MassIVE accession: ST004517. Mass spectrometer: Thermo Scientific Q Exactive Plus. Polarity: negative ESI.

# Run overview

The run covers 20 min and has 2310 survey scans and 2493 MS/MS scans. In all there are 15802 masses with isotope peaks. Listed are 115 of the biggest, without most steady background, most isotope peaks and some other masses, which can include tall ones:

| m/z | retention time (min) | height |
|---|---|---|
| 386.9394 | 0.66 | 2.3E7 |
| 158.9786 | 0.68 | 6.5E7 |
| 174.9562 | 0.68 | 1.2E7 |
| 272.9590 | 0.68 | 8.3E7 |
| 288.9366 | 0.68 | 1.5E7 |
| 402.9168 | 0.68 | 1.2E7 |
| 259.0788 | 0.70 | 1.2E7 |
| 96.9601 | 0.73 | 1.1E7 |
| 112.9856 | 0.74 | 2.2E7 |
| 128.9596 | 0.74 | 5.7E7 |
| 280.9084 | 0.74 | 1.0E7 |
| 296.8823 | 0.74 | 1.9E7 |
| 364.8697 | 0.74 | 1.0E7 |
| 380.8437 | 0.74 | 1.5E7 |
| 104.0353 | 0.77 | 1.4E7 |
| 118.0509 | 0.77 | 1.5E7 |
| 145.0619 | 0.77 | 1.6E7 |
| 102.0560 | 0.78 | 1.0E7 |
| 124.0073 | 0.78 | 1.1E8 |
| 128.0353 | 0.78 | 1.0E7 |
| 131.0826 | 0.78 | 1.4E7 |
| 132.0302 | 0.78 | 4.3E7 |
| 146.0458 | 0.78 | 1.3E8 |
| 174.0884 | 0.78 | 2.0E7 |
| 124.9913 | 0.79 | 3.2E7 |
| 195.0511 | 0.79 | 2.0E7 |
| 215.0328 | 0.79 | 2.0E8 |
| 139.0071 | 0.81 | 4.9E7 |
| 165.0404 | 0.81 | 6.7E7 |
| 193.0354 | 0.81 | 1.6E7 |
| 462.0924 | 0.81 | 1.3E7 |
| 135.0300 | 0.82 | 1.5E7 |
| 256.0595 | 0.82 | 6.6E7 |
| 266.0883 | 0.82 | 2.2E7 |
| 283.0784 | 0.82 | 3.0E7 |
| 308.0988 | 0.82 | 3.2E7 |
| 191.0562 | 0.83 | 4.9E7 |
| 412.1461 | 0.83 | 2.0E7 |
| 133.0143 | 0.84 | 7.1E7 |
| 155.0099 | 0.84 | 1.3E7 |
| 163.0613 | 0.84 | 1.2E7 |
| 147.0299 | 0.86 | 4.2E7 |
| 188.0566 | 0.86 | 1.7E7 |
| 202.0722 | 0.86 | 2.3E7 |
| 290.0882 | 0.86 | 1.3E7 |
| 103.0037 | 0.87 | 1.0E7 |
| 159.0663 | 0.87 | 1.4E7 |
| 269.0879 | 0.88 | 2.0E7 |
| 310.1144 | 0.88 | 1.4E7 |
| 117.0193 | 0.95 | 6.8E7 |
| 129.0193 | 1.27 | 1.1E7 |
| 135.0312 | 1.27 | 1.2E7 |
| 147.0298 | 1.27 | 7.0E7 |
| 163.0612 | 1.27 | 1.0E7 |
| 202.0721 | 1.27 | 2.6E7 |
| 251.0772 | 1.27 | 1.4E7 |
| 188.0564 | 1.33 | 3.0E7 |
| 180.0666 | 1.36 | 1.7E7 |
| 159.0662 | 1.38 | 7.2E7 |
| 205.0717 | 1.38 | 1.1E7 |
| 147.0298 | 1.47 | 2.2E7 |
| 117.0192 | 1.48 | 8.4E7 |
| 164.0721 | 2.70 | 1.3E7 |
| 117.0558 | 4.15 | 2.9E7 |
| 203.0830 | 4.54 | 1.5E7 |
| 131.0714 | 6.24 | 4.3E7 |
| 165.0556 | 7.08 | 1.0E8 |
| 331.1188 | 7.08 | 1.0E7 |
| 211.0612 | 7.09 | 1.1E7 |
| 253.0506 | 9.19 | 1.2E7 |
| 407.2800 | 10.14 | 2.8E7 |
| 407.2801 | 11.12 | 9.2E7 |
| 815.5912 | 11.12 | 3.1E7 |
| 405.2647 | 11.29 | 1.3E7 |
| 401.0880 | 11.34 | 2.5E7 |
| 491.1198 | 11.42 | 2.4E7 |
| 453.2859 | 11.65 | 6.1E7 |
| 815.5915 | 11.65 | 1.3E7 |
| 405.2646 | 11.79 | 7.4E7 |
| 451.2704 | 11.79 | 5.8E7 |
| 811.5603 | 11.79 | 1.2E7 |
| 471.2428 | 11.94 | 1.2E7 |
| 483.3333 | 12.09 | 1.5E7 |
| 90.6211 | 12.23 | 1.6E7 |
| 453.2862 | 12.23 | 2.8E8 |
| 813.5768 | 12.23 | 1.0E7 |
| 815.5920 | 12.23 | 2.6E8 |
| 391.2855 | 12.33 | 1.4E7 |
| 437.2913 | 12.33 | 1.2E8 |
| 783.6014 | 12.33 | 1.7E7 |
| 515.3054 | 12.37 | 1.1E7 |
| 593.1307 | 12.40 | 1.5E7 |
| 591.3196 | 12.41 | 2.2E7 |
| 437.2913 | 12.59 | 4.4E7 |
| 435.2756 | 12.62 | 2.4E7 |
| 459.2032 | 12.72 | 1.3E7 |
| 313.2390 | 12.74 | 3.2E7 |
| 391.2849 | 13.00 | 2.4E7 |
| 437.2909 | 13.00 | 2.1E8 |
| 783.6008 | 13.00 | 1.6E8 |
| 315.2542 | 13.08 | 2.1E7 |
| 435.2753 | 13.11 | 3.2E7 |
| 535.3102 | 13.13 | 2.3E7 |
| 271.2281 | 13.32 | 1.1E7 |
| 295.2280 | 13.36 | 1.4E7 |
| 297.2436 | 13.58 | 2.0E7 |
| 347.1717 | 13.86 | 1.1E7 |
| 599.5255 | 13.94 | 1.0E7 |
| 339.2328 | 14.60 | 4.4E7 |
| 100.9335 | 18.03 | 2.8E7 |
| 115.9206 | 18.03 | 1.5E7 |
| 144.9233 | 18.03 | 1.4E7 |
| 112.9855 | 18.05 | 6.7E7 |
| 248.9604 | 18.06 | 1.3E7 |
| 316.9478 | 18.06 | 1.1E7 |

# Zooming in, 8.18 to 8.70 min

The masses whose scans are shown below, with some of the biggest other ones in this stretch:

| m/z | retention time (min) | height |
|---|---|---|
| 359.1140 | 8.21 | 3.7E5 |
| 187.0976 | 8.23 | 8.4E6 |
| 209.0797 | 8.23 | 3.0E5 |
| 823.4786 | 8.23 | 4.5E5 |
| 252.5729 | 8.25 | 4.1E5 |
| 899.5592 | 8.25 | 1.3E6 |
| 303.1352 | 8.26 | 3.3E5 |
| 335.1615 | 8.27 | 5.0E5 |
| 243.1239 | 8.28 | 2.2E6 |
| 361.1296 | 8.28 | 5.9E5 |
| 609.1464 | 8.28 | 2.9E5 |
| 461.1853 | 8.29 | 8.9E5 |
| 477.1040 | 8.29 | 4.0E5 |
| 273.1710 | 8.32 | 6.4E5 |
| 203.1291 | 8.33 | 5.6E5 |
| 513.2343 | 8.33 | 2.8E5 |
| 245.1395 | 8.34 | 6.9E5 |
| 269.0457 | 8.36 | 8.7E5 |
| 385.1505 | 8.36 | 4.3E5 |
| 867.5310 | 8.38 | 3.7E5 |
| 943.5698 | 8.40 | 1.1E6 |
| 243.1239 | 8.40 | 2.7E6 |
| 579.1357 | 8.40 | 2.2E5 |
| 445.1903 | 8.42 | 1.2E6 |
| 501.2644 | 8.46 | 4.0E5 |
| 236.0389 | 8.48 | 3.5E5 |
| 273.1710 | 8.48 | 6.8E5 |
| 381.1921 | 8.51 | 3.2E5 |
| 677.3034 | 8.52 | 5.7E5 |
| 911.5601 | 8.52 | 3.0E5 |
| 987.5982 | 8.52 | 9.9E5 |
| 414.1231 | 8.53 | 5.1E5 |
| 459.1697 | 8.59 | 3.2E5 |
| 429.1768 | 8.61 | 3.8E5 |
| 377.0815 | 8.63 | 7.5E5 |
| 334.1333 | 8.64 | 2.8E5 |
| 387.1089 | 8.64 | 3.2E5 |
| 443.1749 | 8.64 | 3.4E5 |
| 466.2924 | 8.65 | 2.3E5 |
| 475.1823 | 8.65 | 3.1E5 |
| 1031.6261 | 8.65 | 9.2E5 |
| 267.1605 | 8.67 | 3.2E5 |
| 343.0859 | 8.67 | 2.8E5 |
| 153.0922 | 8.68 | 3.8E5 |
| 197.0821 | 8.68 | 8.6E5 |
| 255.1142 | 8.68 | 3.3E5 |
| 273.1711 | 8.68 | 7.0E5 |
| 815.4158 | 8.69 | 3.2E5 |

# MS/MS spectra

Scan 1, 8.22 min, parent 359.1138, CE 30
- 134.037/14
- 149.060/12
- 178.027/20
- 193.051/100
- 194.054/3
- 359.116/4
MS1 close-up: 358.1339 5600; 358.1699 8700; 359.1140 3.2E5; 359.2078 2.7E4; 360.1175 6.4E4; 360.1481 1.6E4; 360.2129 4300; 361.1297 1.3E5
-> Likely formula C19H20O7 ([M-H]-, ion C19H19O7-).
Annotated peaks:
359.116 C19H19O7- (precursor)
193.051 C10H9O4- (loss of C9H10O3)
178.027 C9H6O4-•
149.060 C9H9O2-
134.037 C8H6O2-•

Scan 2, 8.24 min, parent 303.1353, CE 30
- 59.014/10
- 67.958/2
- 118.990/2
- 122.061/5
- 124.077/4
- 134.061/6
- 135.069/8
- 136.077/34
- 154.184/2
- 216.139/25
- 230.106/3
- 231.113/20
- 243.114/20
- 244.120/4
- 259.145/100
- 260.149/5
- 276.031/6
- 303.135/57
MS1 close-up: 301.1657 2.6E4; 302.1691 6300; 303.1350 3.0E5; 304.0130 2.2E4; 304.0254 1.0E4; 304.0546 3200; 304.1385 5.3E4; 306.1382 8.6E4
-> Ion formula C16H19N2O4-; adduct and structure open.
Annotated peaks:
303.135 C16H19N2O4- (precursor)
259.145 C15H19N2O2- (loss of CO2)
243.114 C14H15N2O2- (loss of C2H4O2)
231.113 C13H15N2O2- (loss of C3H4O2)
216.139 C14H18NO- (loss of C2HNO3)
136.077 C8H10NO- (loss of C8H9NO3)
134.061 C8H8NO- (loss of C8H11NO3)
124.077 C7H10NO- (loss of C9H9NO3)
122.061 C7H8NO- (loss of C9H11NO3)
59.014 C2H3O2-

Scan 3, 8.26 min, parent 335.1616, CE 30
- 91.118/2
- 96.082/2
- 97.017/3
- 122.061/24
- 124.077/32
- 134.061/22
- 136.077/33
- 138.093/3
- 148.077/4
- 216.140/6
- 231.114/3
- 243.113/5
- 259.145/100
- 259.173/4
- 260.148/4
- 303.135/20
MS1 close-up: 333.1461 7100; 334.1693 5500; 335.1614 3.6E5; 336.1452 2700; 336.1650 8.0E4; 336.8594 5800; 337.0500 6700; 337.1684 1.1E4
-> Best ion formula, uncertain: C17H23N2O5-.
Annotated peaks:
303.135 C16H19N2O4- (loss of CH4O)
259.145 C15H19N2O2- (loss of C2H4O3)
243.113 C14H15N2O2- (loss of C3H8O3)
216.140 C14H18NO- (loss of C3H5NO4)
136.077 C8H10NO- (loss of C9H13NO4)
134.061 C8H8NO-
124.077 C7H10NO-
122.061 C7H8NO-

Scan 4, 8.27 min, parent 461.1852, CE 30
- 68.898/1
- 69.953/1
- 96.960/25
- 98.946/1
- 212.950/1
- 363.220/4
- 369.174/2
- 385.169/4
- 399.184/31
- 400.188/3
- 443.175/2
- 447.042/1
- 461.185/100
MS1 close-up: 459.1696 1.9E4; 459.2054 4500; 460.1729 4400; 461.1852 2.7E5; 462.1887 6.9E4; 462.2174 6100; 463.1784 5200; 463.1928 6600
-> Likely formula C21H34O9S ([M-H]-, ion C21H33O9S-). Class: Steroids and steroid derivatives.
Annotated peaks:
461.185 C21H33O9S- (precursor)
443.175 C21H31O8S- (loss of H2O)
399.184 C20H31O6S- (loss of CH2O3)
385.169 C19H29O6S- (loss of C2H4O3)
369.174 C19H29O5S- (loss of C2H4O4)
96.960 HO4S-

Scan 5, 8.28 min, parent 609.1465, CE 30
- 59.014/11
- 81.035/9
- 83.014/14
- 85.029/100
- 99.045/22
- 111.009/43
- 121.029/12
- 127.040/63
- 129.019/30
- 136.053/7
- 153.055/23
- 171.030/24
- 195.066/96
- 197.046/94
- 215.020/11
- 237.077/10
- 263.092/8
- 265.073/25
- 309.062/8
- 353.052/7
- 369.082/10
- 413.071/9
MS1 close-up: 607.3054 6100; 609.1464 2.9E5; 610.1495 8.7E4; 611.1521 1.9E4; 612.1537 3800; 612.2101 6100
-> Likely formula C27H30O16 ([M-H]-, ion C27H29O16-). Class: Tannins.
Annotated peaks:
413.071 C17H17O12- (loss of C10H12O4)
369.082 C16H17O10-
353.052 C15H13O10-
309.062 C14H13O8-
265.073 C13H13O6-
263.092 C14H15O5-
237.077 C12H13O5-
215.020 C8H7O7-
197.046 C9H9O5-
195.066 C10H11O4-
171.030 C7H7O5-
153.055 C8H9O3-
129.019 C5H5O4-
127.040 C6H7O3-
121.029 C7H5O2-
111.009 C5H3O3-
99.045 C5H7O2-
85.029 C4H5O2-
83.014 C4H3O2-
81.035 C5H5O-
59.014 C2H3O2-

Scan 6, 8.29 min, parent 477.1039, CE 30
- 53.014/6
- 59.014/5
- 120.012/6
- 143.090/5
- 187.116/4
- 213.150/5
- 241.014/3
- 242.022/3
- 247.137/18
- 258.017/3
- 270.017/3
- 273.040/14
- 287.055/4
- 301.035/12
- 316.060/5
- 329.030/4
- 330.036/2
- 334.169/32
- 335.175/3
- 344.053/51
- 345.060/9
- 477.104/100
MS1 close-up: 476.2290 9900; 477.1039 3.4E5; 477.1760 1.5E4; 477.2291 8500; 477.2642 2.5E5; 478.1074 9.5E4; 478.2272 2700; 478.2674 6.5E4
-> [M-H]- of C22H22O12; a weak lead is COc1cc(-c2oc3cc(O)cc(O)c3c(=O)c2OC2OCC(O)C(O)C2O)cc(OC)c1O or something close to it. Class: Flavonoids.
Structure candidates for C22H22O12 [M-H]-, most likely first:
16% COc1cc(-c2oc3cc(O)cc(O)c3c(=O)c2OC2OC(CO)C(O)C2O)cc(OC)c1O
16% COc1cc(-c2oc3cc(O)cc(O)c3c(=O)c2OC2OCC(O)C(O)C2O)cc(OC)c1O
68% something else
Annotated peaks:
477.104 C22H21O12- (precursor)
345.060 C17H13O8- (loss of C5H8O4)
344.053 C17H12O8-•
329.030 C16H9O8- (loss of C6H12O4)
301.035 C15H9O7- (loss of C7H12O5)
287.055 C15H11O6- (loss of C7H10O6)
273.040 C14H9O6-
59.014 C2H3O2-

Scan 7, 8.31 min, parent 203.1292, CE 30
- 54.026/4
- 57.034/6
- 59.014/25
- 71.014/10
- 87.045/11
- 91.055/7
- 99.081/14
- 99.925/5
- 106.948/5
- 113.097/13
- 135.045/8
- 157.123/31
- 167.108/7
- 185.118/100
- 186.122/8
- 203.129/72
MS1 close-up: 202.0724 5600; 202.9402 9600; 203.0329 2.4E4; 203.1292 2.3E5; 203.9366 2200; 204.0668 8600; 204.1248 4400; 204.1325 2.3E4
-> Ion formula C10H19O4-; adduct and structure open.
Annotated peaks:
203.129 C10H19O4- (precursor)
185.118 C10H17O3- (loss of H2O)
167.108 C10H15O2- (loss of 2 H2O)
157.123 C9H17O2- (loss of CH2O2)
113.097 C7H13O- (loss of C3H6O3)
99.081 C6H11O- (loss of C4H8O3)
91.055 C7H7-
87.045 C4H7O2- (loss of C6H12O2)
71.014 C3H3O2- (loss of C7H16O2)
59.014 C2H3O2- (loss of C8H16O2)
57.034 C3H5O- (loss of C7H14O3)

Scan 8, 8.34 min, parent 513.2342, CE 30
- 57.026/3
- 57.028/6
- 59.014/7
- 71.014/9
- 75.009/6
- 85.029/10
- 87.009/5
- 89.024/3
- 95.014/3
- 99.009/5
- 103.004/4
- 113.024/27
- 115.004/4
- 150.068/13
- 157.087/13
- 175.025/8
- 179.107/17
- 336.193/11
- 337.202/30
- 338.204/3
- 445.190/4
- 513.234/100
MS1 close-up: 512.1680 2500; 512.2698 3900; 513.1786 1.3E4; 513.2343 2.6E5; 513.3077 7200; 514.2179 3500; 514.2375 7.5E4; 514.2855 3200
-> Ion formula C25H37O11-; adduct and structure open.
Annotated peaks:
513.234 C25H37O11- (precursor)
337.202 C19H29O5- (loss of C6H8O6)
179.107 C11H15O2-
175.025 C6H7O6-
157.087 C8H13O3-
150.068 C9H10O2-•
115.004 C4H3O4-
113.024 C5H5O3-
103.004 C3H3O4-
99.009 C4H3O3-
95.014 C5H3O2-
89.024 C3H5O3-
87.009 C3H3O3-
85.029 C4H5O2-
75.009 C2H3O3-
71.014 C3H3O2-
59.014 C2H3O2-

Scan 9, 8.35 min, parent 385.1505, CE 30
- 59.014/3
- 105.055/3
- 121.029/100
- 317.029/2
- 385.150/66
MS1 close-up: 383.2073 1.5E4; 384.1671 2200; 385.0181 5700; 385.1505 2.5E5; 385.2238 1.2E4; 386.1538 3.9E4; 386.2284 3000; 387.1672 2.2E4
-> Likely formula C18H26O9 ([M-H]-, ion C18H25O9-).
Structure candidates for C18H26O9 [M-H]-, most likely first:
11% O=C(O)c1ccc(C(=O)OCCOCCOCCOCCOCCO)cc1 (in silico)
7% O=C(O)c1ccccc1C(=O)OCCOCCOCCOCCOCCO (in silico)
3% O=C(OCCOCCO)c1ccccc1C(=O)OCCOCCOCCO
79% something else
Annotated peaks:
385.150 C18H25O9- (precursor)
121.029 C7H5O2-

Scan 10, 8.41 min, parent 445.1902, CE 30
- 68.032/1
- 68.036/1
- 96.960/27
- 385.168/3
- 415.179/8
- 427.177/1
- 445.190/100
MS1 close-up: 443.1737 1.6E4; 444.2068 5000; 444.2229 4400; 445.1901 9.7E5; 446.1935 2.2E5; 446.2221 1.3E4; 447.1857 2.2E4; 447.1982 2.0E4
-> Ion formula C21H33O8S-; adduct and structure open. Class: Steroids and steroid derivatives.
Annotated peaks:
445.190 C21H33O8S- (precursor)
415.179 C20H31O7S- (loss of CH2O)
385.168 C19H29O6S- (loss of C2H4O2)
96.960 HO4S-

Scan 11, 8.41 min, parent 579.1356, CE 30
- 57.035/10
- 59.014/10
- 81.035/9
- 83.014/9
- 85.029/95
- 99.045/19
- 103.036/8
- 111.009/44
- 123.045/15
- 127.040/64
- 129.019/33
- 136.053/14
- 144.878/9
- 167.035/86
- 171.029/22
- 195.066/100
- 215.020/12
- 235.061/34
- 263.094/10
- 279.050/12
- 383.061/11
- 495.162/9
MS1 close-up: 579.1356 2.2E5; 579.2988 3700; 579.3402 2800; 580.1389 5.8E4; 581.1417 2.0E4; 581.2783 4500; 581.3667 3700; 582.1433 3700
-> Likely formula C26H28O15 ([M-H]-, ion C26H27O15-).
Annotated peaks:
383.061 C16H15O11- (loss of C10H12O4)
279.050 C13H11O7-
235.061 C12H11O5-
215.020 C8H7O7-
195.066 C10H11O4-
171.029 C7H7O5-
167.035 C8H7O4-
136.053 C8H8O2-•
129.019 C5H5O4-
127.040 C6H7O3-
123.045 C7H7O2-
111.009 C5H3O3-
99.045 C5H7O2-
85.029 C4H5O2-
83.014 C4H3O2-
81.035 C5H5O-
59.014 C2H3O2-
57.035 C3H5O-

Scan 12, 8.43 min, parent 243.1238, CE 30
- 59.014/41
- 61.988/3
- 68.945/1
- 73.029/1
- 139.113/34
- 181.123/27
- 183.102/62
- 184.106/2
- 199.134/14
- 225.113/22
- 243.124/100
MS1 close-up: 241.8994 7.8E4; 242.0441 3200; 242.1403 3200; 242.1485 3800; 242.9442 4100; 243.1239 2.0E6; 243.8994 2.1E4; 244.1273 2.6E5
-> Ion formula C12H19O5-; adduct and structure open.
Annotated peaks:
243.124 C12H19O5- (precursor)
225.113 C12H17O4- (loss of H2O)
199.134 C11H19O3- (loss of CO2)
183.102 C10H15O3- (loss of C2H4O2)
181.123 C11H17O2- (loss of CH2O3)
139.113 C9H15O- (loss of C3H4O4)
59.014 C2H3O2- (loss of C10H16O3)

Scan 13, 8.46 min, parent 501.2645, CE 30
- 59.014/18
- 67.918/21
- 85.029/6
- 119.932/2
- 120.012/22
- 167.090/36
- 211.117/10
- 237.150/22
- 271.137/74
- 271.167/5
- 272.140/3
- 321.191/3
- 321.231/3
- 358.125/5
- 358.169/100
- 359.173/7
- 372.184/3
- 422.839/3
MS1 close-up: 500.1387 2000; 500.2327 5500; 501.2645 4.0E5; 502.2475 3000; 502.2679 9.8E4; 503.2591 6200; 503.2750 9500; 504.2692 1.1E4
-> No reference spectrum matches. Candidate ion formulas, none certain: C24H41N2O7S- 0.25.

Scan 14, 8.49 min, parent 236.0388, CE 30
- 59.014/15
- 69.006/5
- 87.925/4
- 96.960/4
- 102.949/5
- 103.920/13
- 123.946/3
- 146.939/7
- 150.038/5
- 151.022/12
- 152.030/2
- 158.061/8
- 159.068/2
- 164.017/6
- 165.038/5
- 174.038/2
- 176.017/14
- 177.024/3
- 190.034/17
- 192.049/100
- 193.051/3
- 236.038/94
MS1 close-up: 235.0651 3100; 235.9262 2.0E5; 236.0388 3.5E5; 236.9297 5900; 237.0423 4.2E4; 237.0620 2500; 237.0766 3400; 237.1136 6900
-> Ion formula C11H10NO3S-; adduct and structure open.
Annotated peaks:
236.038 C11H10NO3S- (precursor)
192.049 C10H10NOS- (loss of CO2)
190.034 C10H8NOS- (loss of CH2O2)
176.017 C9H6NOS- (loss of C2H4O2)
165.038 C9H9OS- (loss of C2HNO2)
164.017 C8H6NOS- (loss of C3H4O2)
158.061 C10H8NO- (loss of CH2O2S)
151.022 C8H7OS- (loss of C3H3NO2)
150.038 C8H8NS- (loss of C3H2O3)
59.014 C2H3O2- (loss of C9H7NOS)

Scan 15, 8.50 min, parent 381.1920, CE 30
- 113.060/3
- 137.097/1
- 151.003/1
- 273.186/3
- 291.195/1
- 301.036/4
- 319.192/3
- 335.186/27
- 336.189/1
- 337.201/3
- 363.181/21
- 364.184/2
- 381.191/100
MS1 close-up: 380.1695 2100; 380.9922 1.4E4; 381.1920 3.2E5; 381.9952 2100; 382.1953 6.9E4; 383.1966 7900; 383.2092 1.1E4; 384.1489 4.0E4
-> Ion formula C20H29O7-; adduct and structure open.
Annotated peaks:
381.191 C20H29O7- (precursor)
363.181 C20H27O6- (loss of H2O)
337.201 C19H29O5- (loss of CO2)
335.186 C19H27O5- (loss of CH2O2)
319.192 C19H27O4- (loss of CH2O3)
273.186 C18H25O2- (loss of C2H4O5)
137.097 C9H13O-
113.060 C6H9O2-

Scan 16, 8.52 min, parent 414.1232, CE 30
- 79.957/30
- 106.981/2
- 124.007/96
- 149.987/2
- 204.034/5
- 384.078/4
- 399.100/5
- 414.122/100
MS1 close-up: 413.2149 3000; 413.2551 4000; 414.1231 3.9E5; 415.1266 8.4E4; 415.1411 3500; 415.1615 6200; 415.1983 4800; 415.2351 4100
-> Likely formula C18H25NO8S ([M-H]-, ion C18H24NO8S-).
Annotated peaks:
414.122 C18H24NO8S- (precursor)
204.034 C7H10NO4S-
124.007 C2H6NO3S-

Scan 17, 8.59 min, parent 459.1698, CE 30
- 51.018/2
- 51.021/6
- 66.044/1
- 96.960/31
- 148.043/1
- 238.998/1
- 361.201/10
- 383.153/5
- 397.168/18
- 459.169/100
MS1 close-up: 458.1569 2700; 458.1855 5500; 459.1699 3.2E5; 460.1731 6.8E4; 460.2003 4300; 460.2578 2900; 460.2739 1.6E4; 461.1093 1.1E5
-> Best ion formula, uncertain: C21H31O9S-.
Annotated peaks:
459.169 C21H31O9S- (precursor)
397.168 C20H29O6S- (loss of CH2O3)
383.153 C19H27O6S- (loss of C2H4O3)
361.201 C21H29O5- (loss of H2O4S)
96.960 HO4S-

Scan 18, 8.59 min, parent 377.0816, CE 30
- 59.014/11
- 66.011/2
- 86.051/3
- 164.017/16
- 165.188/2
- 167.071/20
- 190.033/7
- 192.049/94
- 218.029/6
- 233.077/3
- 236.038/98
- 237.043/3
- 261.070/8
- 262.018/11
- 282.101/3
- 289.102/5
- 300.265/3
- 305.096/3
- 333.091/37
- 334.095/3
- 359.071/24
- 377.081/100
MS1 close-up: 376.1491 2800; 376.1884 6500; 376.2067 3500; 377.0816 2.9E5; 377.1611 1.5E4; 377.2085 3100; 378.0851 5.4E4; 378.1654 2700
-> Best ion formula, uncertain: C17H17N2O6S-.
Structure candidates for C17H18N2O6S [M-H]-, most likely first:
34% CC(=O)Oc1ccc(C(=O)NC2C(=O)N3C2SC(C)(C)C3C(=O)O)cc1
66% something else
Annotated peaks:
377.081 C17H17N2O6S- (precursor)
359.071 C17H15N2O5S- (loss of H2O)
333.091 C16H17N2O4S- (loss of CO2)
289.102 C15H17N2O2S- (loss of C2O4)
262.018 C12H8NO4S- (loss of C5H9NO2)
261.070 C13H13N2O2S- (loss of C4H4O4)
236.038 C11H10NO3S- (loss of C6H7NO3)
218.029 C11H8NO2S- (loss of C6H9NO4)
192.049 C10H10NOS- (loss of C7H7NO5)
190.033 C10H8NOS- (loss of C7H9NO5)
167.071 C9H11O3-
164.017 C8H6NOS-
59.014 C2H3O2-

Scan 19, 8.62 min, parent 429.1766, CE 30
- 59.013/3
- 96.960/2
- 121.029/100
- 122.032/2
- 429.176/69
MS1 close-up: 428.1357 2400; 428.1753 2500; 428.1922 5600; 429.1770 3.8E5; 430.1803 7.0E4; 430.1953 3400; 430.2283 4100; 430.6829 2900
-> Likely formula C20H30O10 ([M-H]-, ion C20H29O10-). Class: Benzene and substituted derivatives.
Structure candidates for C20H30O10 [M-H]-, most likely first:
15% O=C(O)c1ccc(C(=O)OCCOCCOCCOCCOCCOCCO)cc1 (in silico)
3% O=C(O)c1cccc(C(=O)OCCOCCOCCOCCOCCOCCO)c1 (in silico)
82% something else
Annotated peaks:
429.176 C20H29O10- (precursor)
121.029 C7H5O2-

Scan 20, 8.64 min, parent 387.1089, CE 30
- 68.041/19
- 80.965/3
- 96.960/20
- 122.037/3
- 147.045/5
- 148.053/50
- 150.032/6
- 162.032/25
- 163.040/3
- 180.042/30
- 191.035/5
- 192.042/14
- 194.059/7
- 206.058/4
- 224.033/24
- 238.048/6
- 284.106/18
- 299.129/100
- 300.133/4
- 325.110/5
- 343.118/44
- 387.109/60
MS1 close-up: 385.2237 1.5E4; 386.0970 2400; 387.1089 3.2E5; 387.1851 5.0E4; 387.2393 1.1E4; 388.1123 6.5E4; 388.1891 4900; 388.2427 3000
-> Likely formula C20H20O8 ([M-H]-, ion C20H19O8-).
Annotated peaks:
387.109 C20H19O8- (precursor)
343.118 C19H19O6- (loss of CO2)
299.129 C18H19O4- (loss of C2O4)
284.106 C17H16O4-•
224.033 C10H8O6-•
192.042 C10H8O4-•
191.035 C10H7O4- (loss of C10H12O4)
180.042 C9H8O4-•
162.032 C9H6O3-•
148.053 C9H8O2-•
147.045 C9H7O2-

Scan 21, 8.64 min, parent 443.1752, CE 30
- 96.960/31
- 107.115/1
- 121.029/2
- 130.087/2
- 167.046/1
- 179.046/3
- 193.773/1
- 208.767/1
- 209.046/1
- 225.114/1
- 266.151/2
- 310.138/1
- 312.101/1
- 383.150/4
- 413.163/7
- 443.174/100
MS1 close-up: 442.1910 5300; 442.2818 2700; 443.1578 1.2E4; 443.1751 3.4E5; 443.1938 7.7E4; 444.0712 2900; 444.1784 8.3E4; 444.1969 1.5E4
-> Ion formula C21H31O8S-; adduct and structure open. Class: Steroids and steroid derivatives.
Annotated peaks:
443.174 C21H31O8S- (precursor)
413.163 C20H29O7S- (loss of CH2O)
209.046 C10H9O5-
121.029 C7H5O2-
96.960 HO4S-

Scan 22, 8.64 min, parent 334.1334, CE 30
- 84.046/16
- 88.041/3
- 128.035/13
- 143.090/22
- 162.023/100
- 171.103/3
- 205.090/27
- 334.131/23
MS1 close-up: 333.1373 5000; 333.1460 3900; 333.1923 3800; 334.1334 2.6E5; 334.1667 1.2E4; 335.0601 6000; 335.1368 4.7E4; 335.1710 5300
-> Ion formula C14H24NO6S-; adduct and structure open. Class: Carboxylic acids and derivatives.
Annotated peaks:
334.131 C14H24NO6S- (precursor)
205.090 C9H17O3S- (loss of C5H7NO3)
162.023 C5H8NO3S- (loss of C9H16O3)
143.090 C8H15S- (loss of C6H9NO6)
128.035 C5H6NO3-
84.046 C4H6NO-

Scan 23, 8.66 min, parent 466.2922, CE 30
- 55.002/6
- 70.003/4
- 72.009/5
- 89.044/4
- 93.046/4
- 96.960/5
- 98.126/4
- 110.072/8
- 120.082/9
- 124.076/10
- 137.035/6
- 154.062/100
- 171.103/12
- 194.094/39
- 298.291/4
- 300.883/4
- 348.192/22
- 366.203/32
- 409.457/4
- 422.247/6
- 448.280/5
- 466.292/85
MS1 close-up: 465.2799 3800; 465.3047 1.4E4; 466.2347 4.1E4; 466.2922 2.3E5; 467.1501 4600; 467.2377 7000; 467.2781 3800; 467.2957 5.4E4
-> Best ion formula, uncertain: C24H40N3O6-.
Annotated peaks:
466.292 C24H40N3O6- (precursor)
448.280 C24H38N3O5- (loss of H2O)
366.203 C18H28N3O5- (loss of C6H12O)
348.192 C18H26N3O4- (loss of C6H14O2)
194.094 C9H12N3O2-
171.103 C9H15O3-
154.062 C6H8N3O2-
137.035 C6H5N2O2-
124.076 C7H10NO-
120.082 C8H10N-
110.072 C5H8N3-
93.046 C5H5N2-
72.009 C2H2NO2-

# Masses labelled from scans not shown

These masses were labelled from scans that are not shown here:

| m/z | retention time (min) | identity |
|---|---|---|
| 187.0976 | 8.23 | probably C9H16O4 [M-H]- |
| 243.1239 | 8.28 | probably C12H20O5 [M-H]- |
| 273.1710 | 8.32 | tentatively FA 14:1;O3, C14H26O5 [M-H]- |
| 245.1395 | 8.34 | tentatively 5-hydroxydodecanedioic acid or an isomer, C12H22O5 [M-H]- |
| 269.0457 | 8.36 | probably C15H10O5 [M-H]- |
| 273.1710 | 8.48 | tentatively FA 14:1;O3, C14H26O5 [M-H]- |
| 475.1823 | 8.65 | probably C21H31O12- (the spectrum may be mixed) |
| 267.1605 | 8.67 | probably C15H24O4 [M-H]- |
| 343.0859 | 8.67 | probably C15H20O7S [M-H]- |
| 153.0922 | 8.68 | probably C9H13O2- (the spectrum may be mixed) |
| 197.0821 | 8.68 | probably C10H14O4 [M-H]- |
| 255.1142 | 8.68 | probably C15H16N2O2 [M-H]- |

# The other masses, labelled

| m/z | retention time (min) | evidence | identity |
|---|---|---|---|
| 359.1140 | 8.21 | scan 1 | probably C19H20O7 [M-H]- |
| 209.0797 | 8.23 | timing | probably [M+Na-2H]- of the molecule that gives 187.0976 (C9H16O4) |
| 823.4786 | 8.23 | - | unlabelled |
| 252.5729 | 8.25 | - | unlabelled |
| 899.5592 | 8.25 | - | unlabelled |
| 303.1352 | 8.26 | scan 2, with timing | C16H19N2O4-, probably an in-source fragment of the molecule that gives 335.1615 (tentatively C17H23N2O5-) |
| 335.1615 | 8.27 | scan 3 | tentatively C17H23N2O5- |
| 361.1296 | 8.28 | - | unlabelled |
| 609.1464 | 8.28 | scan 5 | probably C27H30O16 [M-H]- |
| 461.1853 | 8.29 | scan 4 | probably C21H34O9S [M-H]- |
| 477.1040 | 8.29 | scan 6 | tentatively COc1cc(-c2oc3cc(O)cc(O)c3c(=O)c2OC2OCC(O)C(O)C2O)cc(OC)c1O or an isomer, C22H22O12 [M-H]- |
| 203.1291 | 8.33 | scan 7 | C10H19O4- |
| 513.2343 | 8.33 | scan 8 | C25H37O11- |
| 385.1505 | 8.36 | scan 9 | probably C18H26O9 [M-H]- |
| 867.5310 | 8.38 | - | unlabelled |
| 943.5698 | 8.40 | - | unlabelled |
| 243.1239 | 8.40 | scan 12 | C12H19O5- |
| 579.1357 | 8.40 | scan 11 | probably C26H28O15 [M-H]- |
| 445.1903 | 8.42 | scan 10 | C21H33O8S- |
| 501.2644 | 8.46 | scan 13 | unlabelled |
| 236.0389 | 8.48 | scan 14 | C11H10NO3S- |
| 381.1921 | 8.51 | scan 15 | C20H29O7- |
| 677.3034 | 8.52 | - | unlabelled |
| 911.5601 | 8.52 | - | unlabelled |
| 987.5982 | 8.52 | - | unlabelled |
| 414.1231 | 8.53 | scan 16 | probably C18H25NO8S [M-H]- |
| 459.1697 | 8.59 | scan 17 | tentatively C21H31O9S- |
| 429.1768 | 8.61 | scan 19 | probably C20H30O10 [M-H]- |
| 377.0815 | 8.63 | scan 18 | tentatively C17H17N2O6S- |
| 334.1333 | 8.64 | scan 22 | C14H24NO6S- |
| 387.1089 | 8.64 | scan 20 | probably C20H20O8 [M-H]- |
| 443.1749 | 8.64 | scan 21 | C21H31O8S- |
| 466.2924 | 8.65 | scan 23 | tentatively C24H40N3O6- |
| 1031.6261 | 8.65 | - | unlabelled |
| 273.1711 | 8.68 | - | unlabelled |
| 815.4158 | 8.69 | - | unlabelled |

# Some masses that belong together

- At 8.23 min, 2 masses probably come from one molecule, C9H16O4: 187.0976 [M-H]- and 209.0797 [M+Na-2H]-.